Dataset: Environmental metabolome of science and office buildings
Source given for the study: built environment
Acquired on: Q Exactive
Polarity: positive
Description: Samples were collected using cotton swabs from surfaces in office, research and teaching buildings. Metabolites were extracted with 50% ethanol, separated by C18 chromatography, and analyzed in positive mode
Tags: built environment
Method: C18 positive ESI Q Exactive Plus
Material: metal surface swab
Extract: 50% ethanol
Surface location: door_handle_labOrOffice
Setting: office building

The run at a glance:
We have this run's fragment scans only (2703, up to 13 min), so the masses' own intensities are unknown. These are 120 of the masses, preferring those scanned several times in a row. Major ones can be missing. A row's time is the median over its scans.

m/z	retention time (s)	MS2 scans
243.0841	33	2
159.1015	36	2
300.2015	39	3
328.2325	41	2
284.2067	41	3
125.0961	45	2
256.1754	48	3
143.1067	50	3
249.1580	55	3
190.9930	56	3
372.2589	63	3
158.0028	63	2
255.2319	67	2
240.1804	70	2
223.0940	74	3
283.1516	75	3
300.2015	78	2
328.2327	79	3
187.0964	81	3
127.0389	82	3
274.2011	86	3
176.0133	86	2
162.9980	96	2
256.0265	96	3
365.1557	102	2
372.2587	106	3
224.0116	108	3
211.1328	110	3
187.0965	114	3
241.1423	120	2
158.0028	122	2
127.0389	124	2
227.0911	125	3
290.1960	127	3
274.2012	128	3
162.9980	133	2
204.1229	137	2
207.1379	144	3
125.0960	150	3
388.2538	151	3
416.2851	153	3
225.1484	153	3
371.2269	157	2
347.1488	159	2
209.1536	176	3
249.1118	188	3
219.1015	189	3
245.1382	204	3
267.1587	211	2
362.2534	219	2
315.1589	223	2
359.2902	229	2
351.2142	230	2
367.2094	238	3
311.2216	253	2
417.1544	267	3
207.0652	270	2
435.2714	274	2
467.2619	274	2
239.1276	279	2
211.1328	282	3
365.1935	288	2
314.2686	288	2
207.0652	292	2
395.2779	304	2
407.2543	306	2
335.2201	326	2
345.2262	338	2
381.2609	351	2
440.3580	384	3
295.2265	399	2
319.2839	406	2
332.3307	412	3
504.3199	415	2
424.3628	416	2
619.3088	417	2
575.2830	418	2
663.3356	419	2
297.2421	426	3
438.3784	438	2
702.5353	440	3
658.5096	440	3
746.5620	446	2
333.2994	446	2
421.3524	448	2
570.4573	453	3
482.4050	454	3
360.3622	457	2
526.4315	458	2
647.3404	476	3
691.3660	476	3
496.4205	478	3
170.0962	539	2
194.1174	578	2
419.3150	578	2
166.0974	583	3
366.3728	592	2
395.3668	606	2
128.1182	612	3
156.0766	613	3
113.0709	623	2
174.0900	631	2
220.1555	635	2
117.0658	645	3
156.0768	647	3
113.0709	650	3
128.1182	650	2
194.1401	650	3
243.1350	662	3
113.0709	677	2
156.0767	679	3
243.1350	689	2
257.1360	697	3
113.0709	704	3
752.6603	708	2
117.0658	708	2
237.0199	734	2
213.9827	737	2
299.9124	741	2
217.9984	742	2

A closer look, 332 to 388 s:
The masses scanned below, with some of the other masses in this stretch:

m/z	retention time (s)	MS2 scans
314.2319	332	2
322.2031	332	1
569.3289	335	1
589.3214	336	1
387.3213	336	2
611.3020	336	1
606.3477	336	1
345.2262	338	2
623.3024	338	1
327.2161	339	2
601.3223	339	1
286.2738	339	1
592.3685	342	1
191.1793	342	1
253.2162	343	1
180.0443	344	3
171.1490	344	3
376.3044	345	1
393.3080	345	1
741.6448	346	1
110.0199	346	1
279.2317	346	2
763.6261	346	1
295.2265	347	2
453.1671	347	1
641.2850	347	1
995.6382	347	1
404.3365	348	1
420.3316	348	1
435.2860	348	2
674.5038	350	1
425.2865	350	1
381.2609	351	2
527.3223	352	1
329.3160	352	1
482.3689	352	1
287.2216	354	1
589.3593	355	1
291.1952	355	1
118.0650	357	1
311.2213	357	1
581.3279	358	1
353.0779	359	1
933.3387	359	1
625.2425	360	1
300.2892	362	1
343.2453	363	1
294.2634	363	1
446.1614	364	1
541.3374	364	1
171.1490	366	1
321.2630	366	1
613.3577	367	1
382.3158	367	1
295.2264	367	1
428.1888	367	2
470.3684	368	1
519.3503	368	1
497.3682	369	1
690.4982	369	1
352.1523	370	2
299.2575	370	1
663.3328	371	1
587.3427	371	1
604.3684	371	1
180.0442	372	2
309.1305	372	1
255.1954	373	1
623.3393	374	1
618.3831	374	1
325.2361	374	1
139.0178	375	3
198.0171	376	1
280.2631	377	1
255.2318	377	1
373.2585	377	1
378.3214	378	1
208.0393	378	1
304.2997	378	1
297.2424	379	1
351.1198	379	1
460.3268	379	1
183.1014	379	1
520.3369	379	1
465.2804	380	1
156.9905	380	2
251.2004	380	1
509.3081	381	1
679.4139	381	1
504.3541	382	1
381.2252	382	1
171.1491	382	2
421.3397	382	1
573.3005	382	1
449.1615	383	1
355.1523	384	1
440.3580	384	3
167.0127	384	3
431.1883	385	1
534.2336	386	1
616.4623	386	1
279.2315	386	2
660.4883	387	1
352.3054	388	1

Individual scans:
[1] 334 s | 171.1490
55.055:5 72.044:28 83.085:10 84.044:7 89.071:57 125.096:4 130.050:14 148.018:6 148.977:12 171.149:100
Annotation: C9H19N2O+; most likely C9H18N2O as [M+H]+. No structure assigned.
Ranked candidates for C9H18N2O [M+H]+: 0.14 3-Cyclohexyl-1,1-dimethylurea, CN(C)C(=O)NC1CCCCC1 | 0.86 none of these
Peak formulas, by exact mass: 171.149 C9H19N2O+ (precursor) | 125.096 C8H13O+ (CH6N2 lost) | 89.071 C3H9N2O+ (C6H10 lost) | 84.044 C4H6NO+ (C5H13N lost) | 83.085 C6H11+ (C3H8N2O lost) | 72.044 C3H6NO+ (C6H13N lost) | 55.055 C4H7+

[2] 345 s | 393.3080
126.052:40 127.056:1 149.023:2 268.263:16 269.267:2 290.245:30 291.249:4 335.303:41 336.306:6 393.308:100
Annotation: Likely Myristamidopropyl betaine, CCCCCCCCCCCCCC(=O)NCCC[N+](C)(C)CC(=O)[O-] or a close isomer (C21H42N2O3, [M+Na]+). Class: Carboxylic acids and derivatives.
Peak formulas, by exact mass: 393.308 C21H42N2NaO3+ (precursor) | 335.303 C19H40N2NaO+ (C2H2O2 lost) | 290.245 C17H33NNaO+ | 268.263 C17H34NO+ | 126.052 C4H9NNaO2+

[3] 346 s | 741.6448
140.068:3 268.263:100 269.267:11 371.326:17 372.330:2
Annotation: Best ion formula, uncertain: C42H85N4O6+.
Peak formulas, by exact mass: 371.326 C21H43N2O3+ | 268.263 C17H34NO+

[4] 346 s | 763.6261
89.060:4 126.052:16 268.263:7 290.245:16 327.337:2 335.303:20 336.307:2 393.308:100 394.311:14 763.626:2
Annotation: Elutes with scan 2, and together they fit one molecule, C21H42N2O3, as [M+Na]+ there and [2M+Na]+ here. The ion is then C42H84N4NaO6+.
Peak formulas, by exact mass: 763.626 C42H84N4NaO6+ (precursor) | 393.308 C21H42N2NaO3+ | 335.303 C19H40N2NaO+ | 290.245 C17H33NNaO+ | 268.263 C17H34NO+ | 126.052 C4H9NNaO2+

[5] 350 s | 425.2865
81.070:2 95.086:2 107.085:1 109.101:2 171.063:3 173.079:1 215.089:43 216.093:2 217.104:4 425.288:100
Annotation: C22H42NaO6+; most likely C22H42O6 as [M+Na]+. No structure assigned. A better scan would help confirm this.
Peak formulas, by exact mass: 425.288 C22H42NaO6+ (precursor) | 217.104 C8H18NaO5+ | 215.089 C8H16NaO5+ | 171.063 C6H12NaO4+ | 95.086 C7H11+ | 81.070 C6H9+

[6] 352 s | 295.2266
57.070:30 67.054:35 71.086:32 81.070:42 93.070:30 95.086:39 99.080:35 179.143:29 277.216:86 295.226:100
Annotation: Ion formula C18H31O3+; adduct and structure open.
Peak formulas, by exact mass: 295.226 C18H31O3+ (precursor) | 277.216 C18H29O2+ (H2O lost) | 179.143 C12H19O+ | 99.080 C6H11O+ | 95.086 C7H11+ | 93.070 C7H9+ | 81.070 C6H9+ | 71.086 C5H11+ | 67.054 C5H7+ | 57.070 C4H9+

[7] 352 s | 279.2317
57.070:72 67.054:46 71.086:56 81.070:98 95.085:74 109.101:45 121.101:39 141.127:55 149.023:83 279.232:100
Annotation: A weak lead: FA 18:2;O, C18H32O3, [M+H-H2O]+.
Peak formulas, by exact mass: 279.232 C18H31O2+ (precursor) | 141.127 C9H17O+ | 121.101 C9H13+ | 109.101 C8H13+ | 95.085 C7H11+ | 81.070 C6H9+ | 71.086 C5H11+ | 67.054 C5H7+ | 57.070 C4H9+

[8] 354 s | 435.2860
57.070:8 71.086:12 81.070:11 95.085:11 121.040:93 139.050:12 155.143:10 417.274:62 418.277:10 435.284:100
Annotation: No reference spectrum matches. Formula candidates: C24H39N2O5+, score 0.84. Under C24H39N2O5+: fragments: 417.274 C24H37N2O4+, 155.143 C10H19O+, 139.050 C6H7N2O2+, 121.040 C6H5N2O+, 95.085 C7H11+, 81.070 C6H9+, 71.086 C5H11+, 57.070 C4H9+. Mass differences fit H2O to 417.274.

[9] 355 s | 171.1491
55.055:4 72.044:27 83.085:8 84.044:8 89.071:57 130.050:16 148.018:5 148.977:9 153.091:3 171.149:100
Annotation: C9H19N2O+; most likely C9H18N2O as [M+H]+. No structure assigned.
Ranked candidates for C9H18N2O [M+H]+: 0.14 3-Cyclohexyl-1,1-dimethylurea, CN(C)C(=O)NC1CCCCC1 | 0.86 none of these
Peak formulas, by exact mass: 171.149 C9H19N2O+ (precursor) | 89.071 C3H9N2O+ (C6H10 lost) | 84.044 C4H6NO+ (C5H13N lost) | 83.085 C6H11+ (C3H8N2O lost) | 72.044 C3H6NO+ (C6H13N lost) | 55.055 C4H7+

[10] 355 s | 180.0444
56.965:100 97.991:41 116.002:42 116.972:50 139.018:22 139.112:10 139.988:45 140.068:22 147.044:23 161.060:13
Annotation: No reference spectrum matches. No formula scored well.

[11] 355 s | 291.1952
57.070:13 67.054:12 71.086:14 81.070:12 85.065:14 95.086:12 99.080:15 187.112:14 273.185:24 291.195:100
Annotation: Ion formula C18H27O3+; adduct and structure open.
Peak formulas, by exact mass: 291.195 C18H27O3+ (precursor) | 273.185 C18H25O2+ (H2O lost) | 187.112 C13H15O+ | 99.080 C6H11O+ | 95.086 C7H11+ | 85.065 C5H9O+ | 81.070 C6H9+ | 71.086 C5H11+ | 67.054 C5H7+ | 57.070 C4H9+

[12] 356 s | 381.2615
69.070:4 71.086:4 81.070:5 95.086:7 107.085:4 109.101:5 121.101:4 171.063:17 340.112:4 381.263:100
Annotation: Best ion formula, uncertain: C20H38NaO5+. A better scan would help confirm this.
Peak formulas, by exact mass: 381.263 C20H38NaO5+ (precursor) | 171.063 C6H12NaO4+ | 121.101 C9H13+ | 109.101 C8H13+ | 107.085 C8H11+ | 95.086 C7H11+ | 81.070 C6H9+ | 71.086 C5H11+ | 69.070 C5H9+

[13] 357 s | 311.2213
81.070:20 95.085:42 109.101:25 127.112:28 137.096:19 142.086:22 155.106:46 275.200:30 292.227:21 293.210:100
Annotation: Ion formula C18H31O4+; adduct and structure open.
Peak formulas, by exact mass: 293.210 C18H29O3+ (H2O lost) | 275.200 C18H27O2+ (2 H2O lost) | 155.106 C9H15O2+ | 137.096 C9H13O+ | 127.112 C8H15O+ | 109.101 C8H13+ | 95.085 C7H11+ | 81.070 C6H9+

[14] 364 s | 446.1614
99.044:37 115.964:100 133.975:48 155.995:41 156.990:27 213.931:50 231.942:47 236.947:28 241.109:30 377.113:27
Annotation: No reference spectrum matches. No formula scored well. Small ions: 99.044 C5H7O2+.

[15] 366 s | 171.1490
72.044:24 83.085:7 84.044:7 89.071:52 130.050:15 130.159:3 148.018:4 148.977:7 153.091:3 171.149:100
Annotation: C9H19N2O+; most likely C9H18N2O as [M+H]+. No structure assigned.
Ranked candidates for C9H18N2O [M+H]+: 0.14 3-Cyclohexyl-1,1-dimethylurea, CN(C)C(=O)NC1CCCCC1 | 0.86 none of these
Peak formulas, by exact mass: 171.149 C9H19N2O+ (precursor) | 89.071 C3H9N2O+ (C6H10 lost) | 84.044 C4H6NO+ (C5H13N lost) | 83.085 C6H11+ (C3H8N2O lost) | 72.044 C3H6NO+ (C6H13N lost)

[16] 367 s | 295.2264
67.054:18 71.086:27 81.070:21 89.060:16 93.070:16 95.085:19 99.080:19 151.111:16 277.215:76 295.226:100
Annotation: Ion formula C18H31O3+; adduct and structure open.
Peak formulas, by exact mass: 295.226 C18H31O3+ (precursor) | 277.215 C18H29O2+ (H2O lost) | 151.111 C10H15O+ | 99.080 C6H11O+ | 95.085 C7H11+ | 93.070 C7H9+ | 81.070 C6H9+ | 71.086 C5H11+ | 67.054 C5H7+

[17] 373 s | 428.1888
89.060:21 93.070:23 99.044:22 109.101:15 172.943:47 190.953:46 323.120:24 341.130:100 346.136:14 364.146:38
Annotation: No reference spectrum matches. No formula scored well. Small ions: 109.101 C8H13+, 99.044 C5H7O2+, 93.070 C7H9+, 89.060 C4H9O2+. Commonly read as 89.060 (polyethylene glycol unit), though other structures fit.

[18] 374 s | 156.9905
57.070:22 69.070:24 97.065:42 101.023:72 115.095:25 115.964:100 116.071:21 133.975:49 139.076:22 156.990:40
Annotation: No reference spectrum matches. No formula scored well.

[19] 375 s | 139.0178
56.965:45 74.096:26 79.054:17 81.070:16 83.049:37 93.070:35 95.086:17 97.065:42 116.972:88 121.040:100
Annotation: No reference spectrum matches. No formula scored well.

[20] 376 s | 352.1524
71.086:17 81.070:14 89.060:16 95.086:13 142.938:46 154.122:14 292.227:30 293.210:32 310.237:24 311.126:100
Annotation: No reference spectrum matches. No formula scored well. Small ions: 154.122 C9H16NO+, 95.086 C7H11+, 89.060 C4H9O2+, 81.070 C6H9+, 71.086 C5H11+. Commonly read as 89.060 (polyethylene glycol unit), though other structures fit.

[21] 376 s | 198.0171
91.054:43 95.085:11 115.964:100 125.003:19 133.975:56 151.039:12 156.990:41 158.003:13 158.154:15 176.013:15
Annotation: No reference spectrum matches. No formula scored well.

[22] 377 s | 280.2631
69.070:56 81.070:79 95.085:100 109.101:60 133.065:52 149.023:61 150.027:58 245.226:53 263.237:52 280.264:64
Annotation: Ion formula C18H34NO+; adduct and structure open. Class: Fatty Acyls.
Peak formulas, by exact mass: 280.264 C18H34NO+ (precursor) | 263.237 C18H31O+ (NH3 lost) | 245.226 C18H29+ (H2O + NH3 lost) | 109.101 C8H13+ | 95.085 C7H11+ | 81.070 C6H9+ | 69.070 C5H9+

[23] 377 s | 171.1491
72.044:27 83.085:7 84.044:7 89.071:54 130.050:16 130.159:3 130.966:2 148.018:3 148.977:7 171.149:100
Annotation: C9H19N2O+; most likely C9H18N2O as [M+H]+. No structure assigned.
Ranked candidates for C9H18N2O [M+H]+: 0.14 3-Cyclohexyl-1,1-dimethylurea, CN(C)C(=O)NC1CCCCC1 | 0.86 none of these
Peak formulas, by exact mass: 171.149 C9H19N2O+ (precursor) | 89.071 C3H9N2O+ (C6H10 lost) | 84.044 C4H6NO+ (C5H13N lost) | 83.085 C6H11+ (C3H8N2O lost) | 72.044 C3H6NO+ (C6H13N lost)

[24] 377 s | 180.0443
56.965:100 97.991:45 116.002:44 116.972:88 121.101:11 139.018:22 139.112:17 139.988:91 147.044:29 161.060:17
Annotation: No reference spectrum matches. No formula scored well.

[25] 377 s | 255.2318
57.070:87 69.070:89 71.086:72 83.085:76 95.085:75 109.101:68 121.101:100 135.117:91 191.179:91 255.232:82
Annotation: Ion formula C16H31O2+; adduct and structure open.
Peak formulas, by exact mass: 255.232 C16H31O2+ (precursor) | 191.179 C14H23+ | 135.117 C10H15+ | 121.101 C9H13+ | 109.101 C8H13+ | 95.085 C7H11+ | 83.085 C6H11+ | 71.086 C5H11+ | 69.070 C5H9+ | 57.070 C4H9+

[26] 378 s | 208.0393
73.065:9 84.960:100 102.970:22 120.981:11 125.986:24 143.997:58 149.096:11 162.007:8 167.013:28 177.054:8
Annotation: Reads as calcium adduct ion (CaC7H10N3O2+).

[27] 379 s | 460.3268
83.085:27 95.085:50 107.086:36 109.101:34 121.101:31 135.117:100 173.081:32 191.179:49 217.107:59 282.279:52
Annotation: Best ion formula, uncertain: C24H46NO7+.
Peak formulas, by exact mass: 282.279 C18H36NO+ | 217.107 C10H17O5+ | 191.179 C14H23+ | 173.081 C8H13O4+ | 135.117 C10H15+ | 121.101 C9H13+ | 109.101 C8H13+ | 107.086 C8H11+ | 95.085 C7H11+ | 83.085 C6H11+

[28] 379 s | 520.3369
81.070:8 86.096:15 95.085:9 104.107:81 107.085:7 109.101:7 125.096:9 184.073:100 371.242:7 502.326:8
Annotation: C26H51NO7P+; most likely C26H50NO7P as [M+H]+. No structure assigned. Class: Glycerophospholipids.
Peak formulas, by exact mass: 184.073 C5H15NO4P+ | 125.096 C8H13O+ | 109.101 C8H13+ | 107.085 C8H11+ | 104.107 C5H14NO+ | 95.085 C7H11+ | 86.096 C5H12N+ | 81.070 C6H9+

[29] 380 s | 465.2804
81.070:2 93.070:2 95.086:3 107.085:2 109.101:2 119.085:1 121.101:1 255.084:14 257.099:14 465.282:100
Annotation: Best ion formula, uncertain: C24H42NaO7+. Another ion of the same compound would help confirm this.
Peak formulas, by exact mass: 465.282 C24H42NaO7+ (precursor) | 257.099 C10H18NaO6+ | 255.084 C10H16NaO6+ | 121.101 C9H13+ | 119.085 C9H11+ | 109.101 C8H13+ | 107.085 C8H11+ | 95.086 C7H11+ | 93.070 C7H9+ | 81.070 C6H9+

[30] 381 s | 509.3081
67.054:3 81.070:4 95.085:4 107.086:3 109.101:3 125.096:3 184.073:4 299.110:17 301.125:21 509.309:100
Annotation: Best ion formula, uncertain: C26H46NaO8+.
Peak formulas, by exact mass: 509.309 C26H46NaO8+ (precursor) | 301.125 C12H22NaO7+ | 299.110 C12H20NaO7+ | 125.096 C8H13O+ | 109.101 C8H13+ | 107.086 C8H11+ | 95.085 C7H11+ | 81.070 C6H9+ | 67.054 C5H7+

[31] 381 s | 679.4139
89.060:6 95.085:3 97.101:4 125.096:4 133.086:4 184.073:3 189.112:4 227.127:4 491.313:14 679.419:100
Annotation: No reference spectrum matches. No formula scored well. Small ions: 133.086 C6H13O3+, 125.096 C8H13O+, 97.101 C7H13+, 95.085 C7H11+, 89.060 C4H9O2+. Commonly read as 133.086 (polyethylene glycol unit), 89.060 (polyethylene glycol unit), though other structures fit.

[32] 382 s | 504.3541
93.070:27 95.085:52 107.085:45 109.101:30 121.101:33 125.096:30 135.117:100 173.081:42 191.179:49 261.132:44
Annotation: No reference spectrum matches. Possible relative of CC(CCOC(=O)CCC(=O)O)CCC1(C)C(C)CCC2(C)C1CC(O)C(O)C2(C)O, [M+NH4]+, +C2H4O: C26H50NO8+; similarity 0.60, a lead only. Formula candidates: C26H50NO8+, score 0.34. Small ions: 173.081 C8H13O4+, 135.117 C10H15+, 125.096 C8H13O+, 121.101 C9H13+, 109.101 C8H13+, 107.085 C8H11+, 95.085 C7H11+, 93.070 C7H9+.

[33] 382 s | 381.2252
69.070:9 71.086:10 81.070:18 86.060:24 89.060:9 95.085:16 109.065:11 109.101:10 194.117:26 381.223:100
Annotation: C19H34NaO6+; most likely C19H34O6 as [M+Na]+. No structure assigned. Another ion of the same compound would help confirm this.
Peak formulas, by exact mass: 381.223 C19H34NaO6+ (precursor) | 109.101 C8H13+ | 109.065 C7H9O+ | 95.085 C7H11+ | 89.060 C4H9O2+ | 81.070 C6H9+ | 71.086 C5H11+ | 69.070 C5H9+

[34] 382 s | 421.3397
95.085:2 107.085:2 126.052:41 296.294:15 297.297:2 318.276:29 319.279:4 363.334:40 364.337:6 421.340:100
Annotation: Likely pendecamaine, CCCCCCCCCCCCCCCC(=O)NCCC[N+](C)(C)CC(=O)[O-] or a close isomer (C23H46N2O3, [M+Na]+).
Peak formulas, by exact mass: 421.340 C23H46N2NaO3+ (precursor) | 363.334 C21H44N2NaO+ (C2H2O2 lost) | 318.276 C19H37NNaO+ | 296.294 C19H38NO+ | 126.052 C4H9NNaO2+ | 95.085 C7H11+

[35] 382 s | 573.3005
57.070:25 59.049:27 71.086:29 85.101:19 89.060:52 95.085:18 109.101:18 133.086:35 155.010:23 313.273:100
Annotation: Best ion formula, uncertain: C25H50O12P+. The call may need more than this one scan.
Peak formulas, by exact mass: 313.273 C19H37O3+ | 155.010 C3H8O5P+ | 133.086 C6H13O3+ | 109.101 C8H13+ | 95.085 C7H11+ | 89.060 C4H9O2+ | 85.101 C6H13+ | 71.086 C5H11+ | 59.049 C3H7O+ | 57.070 C4H9+

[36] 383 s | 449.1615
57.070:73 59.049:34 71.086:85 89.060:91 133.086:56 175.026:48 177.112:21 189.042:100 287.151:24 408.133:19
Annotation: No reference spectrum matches. No formula scored well. Small ions: 133.086 C6H13O3+, 89.060 C4H9O2+, 71.086 C5H11+, 59.049 C3H7O+, 57.070 C4H9+. Commonly read as 133.086 (polyethylene glycol unit), 89.060 (polyethylene glycol unit), though other structures fit.

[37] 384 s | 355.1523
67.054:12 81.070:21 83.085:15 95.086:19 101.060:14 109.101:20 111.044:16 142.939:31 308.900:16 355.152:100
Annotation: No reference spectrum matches. No formula scored well. Small ions: 111.044 C6H7O2+, 109.101 C8H13+, 101.060 C5H9O2+, 95.086 C7H11+, 83.085 C6H11+, 81.070 C6H9+, 67.054 C5H7+.

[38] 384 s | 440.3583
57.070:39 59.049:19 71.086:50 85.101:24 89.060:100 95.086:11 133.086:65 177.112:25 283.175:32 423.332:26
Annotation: Tentatively CCCCCCCCCCOCCOCCOCCOCCOCCOCCO or a related isomer (C22H46O7, [M+NH4]+). Class: Organooxygen compounds.
Peak formulas, by exact mass: 423.332 C22H47O7+ (NH3 lost) | 283.175 C12H27O7+ | 177.112 C8H17O4+ | 133.086 C6H13O3+ | 95.086 C7H11+ | 89.060 C4H9O2+ | 85.101 C6H13+ | 71.086 C5H11+ | 59.049 C3H7O+ | 57.070 C4H9+

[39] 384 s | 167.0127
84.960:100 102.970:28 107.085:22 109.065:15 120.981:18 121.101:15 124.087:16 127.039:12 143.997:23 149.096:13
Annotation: Reads as calcium adduct ion (CaC5H7N2O2+).

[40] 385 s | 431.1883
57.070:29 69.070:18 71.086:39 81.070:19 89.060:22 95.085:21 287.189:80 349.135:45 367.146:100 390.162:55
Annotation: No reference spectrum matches. No formula scored well. Small ions: 95.085 C7H11+, 89.060 C4H9O2+, 81.070 C6H9+, 71.086 C5H11+, 69.070 C5H9+, 57.070 C4H9+. Commonly read as 89.060 (polyethylene glycol unit), though other structures fit.

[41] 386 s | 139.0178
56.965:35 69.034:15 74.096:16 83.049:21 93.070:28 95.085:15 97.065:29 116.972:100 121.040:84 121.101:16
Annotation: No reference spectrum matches. No formula scored well.

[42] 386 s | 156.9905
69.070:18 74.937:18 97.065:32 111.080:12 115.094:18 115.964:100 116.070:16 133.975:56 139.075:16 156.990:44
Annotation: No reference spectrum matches. No formula scored well.

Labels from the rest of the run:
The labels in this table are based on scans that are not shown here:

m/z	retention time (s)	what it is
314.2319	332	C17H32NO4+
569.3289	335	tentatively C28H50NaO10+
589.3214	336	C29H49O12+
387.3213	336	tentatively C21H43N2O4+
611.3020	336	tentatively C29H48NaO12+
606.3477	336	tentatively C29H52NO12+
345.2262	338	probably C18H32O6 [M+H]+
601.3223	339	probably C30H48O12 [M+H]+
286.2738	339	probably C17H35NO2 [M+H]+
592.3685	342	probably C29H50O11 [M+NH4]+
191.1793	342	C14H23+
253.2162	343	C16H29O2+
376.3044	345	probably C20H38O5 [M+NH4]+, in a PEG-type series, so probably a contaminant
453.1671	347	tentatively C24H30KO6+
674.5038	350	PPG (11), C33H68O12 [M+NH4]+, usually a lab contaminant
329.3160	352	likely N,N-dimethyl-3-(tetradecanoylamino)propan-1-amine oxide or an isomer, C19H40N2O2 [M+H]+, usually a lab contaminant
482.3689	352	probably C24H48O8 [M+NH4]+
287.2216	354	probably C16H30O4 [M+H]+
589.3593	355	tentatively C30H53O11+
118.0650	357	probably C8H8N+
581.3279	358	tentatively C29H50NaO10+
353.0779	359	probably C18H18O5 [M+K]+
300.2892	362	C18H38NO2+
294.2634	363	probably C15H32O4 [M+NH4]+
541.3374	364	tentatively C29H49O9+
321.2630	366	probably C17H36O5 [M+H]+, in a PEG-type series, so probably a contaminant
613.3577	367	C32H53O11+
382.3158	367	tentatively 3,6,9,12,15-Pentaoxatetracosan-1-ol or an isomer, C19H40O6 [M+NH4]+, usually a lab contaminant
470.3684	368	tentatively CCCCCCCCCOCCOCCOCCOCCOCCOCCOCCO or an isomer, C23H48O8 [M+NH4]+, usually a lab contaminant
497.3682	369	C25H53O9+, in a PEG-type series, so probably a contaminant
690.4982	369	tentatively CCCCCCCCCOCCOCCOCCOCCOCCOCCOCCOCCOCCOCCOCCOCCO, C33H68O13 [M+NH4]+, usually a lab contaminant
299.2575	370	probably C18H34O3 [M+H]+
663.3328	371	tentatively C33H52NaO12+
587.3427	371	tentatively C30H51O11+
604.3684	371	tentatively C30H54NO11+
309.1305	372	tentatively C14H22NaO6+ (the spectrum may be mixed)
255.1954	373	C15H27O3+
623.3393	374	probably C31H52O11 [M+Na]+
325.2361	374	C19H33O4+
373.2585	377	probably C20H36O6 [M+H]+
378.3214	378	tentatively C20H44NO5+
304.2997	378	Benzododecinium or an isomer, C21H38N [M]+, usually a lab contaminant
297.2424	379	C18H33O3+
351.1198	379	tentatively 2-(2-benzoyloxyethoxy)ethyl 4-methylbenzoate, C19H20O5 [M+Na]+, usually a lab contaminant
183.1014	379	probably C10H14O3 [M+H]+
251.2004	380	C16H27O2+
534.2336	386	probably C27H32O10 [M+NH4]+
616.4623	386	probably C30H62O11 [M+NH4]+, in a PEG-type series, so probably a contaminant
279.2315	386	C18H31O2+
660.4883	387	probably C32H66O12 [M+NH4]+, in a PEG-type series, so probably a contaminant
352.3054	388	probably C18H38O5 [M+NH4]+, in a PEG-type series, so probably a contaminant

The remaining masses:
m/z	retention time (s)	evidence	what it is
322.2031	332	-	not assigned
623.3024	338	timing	probably [M+Na]+ of the molecule that gives 601.3223 (C30H48O12)
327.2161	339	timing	probably [M+H-H2O]+ of the molecule that gives 345.2262 (C18H32O6)
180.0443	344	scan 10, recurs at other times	not assigned (perhaps background, or a peak's tail)
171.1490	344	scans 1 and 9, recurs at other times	probably C9H18N2O [M+H]+ (perhaps background, or a peak's tail)
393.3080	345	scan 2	likely Myristamidopropyl betaine or an isomer, C21H42N2O3 [M+Na]+, usually a lab contaminant
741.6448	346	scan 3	tentatively C42H85N4O6+
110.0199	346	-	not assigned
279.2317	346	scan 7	tentatively FA 18:2;O, C18H32O3 [M+H-H2O]+
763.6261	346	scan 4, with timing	probably [2M+Na]+ of the molecule that gives 393.3080 (likely Myristamidopropyl betaine or an isomer), usually a lab contaminant
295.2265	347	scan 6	C18H31O3+
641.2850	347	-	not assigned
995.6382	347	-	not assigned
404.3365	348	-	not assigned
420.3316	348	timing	probably [M+NH4]+ of the molecule that gives 425.2865 (C22H42O6)
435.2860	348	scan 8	not assigned
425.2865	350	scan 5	probably C22H42O6 [M+Na]+
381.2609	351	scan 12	tentatively C20H38NaO5+
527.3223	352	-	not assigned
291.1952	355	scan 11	C18H27O3+
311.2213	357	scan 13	C18H31O4+
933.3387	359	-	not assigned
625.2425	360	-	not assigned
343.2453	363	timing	probably [M+Na]+ of the molecule that gives 321.2630 (C17H36O5), in a PEG-type series, so probably a contaminant
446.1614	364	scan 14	not assigned
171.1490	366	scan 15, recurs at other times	probably C9H18N2O [M+H]+ (perhaps background, or a peak's tail)
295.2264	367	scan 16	C18H31O3+
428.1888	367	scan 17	not assigned
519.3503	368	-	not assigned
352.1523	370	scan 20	not assigned
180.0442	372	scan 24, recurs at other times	not assigned (perhaps background, or a peak's tail)
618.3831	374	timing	probably [M+NH4]+ of the molecule that gives 623.3393 (C31H52O11)
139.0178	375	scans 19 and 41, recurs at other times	not assigned (perhaps background, or a peak's tail)
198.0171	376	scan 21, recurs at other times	not assigned (perhaps background, or a peak's tail)
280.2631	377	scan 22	C18H34NO+
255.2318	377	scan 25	C16H31O2+
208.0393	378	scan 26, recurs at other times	probably a calcium adduct ion (perhaps background, or a peak's tail)
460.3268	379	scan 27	tentatively C24H46NO7+
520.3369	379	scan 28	probably C26H50NO7P [M+H]+
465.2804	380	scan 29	tentatively C24H42NaO7+
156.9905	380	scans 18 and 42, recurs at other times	not assigned (perhaps background, or a peak's tail)
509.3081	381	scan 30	tentatively C26H46NaO8+
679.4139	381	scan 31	not assigned
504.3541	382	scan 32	not assigned
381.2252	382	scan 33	probably C19H34O6 [M+Na]+
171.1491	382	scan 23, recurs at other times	probably C9H18N2O [M+H]+ (perhaps background, or a peak's tail)
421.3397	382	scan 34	likely pendecamaine or an isomer, C23H46N2O3 [M+Na]+, usually a lab contaminant
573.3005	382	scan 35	tentatively C25H50O12P+
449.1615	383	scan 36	not assigned
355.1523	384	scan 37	not assigned
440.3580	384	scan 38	tentatively CCCCCCCCCCOCCOCCOCCOCCOCCOCCO or an isomer, C22H46O7 [M+NH4]+, usually a lab contaminant
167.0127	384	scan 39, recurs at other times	probably a calcium adduct ion (perhaps background, or a peak's tail)
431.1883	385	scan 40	not assigned

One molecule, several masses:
- At 338 s, 2 masses probably come from one molecule, C18H32O6: 345.2262 [M+H]+ and 327.2161 [M+H-H2O]+.
- At 339 s, 2 masses probably come from one molecule, C30H48O12: 601.3223 [M+H]+ and 623.3024 [M+Na]+.
- At 345 s, 2 masses probably come from one molecule, likely Myristamidopropyl betaine or an isomer (C21H42N2O3), usually a lab contaminant: 393.3080 [M+Na]+ and 763.6261 [2M+Na]+.
- At 350 s, 2 masses probably come from one molecule, C22H42O6: 425.2865 [M+Na]+ and 420.3316 [M+NH4]+.
- At 366 s, 2 masses probably come from one molecule, C17H36O5, in a PEG-type series, so probably a contaminant: 321.2630 [M+H]+ and 343.2453 [M+Na]+.
- At 374 s, 2 masses probably come from one molecule, C31H52O11: 623.3393 [M+Na]+ and 618.3831 [M+NH4]+.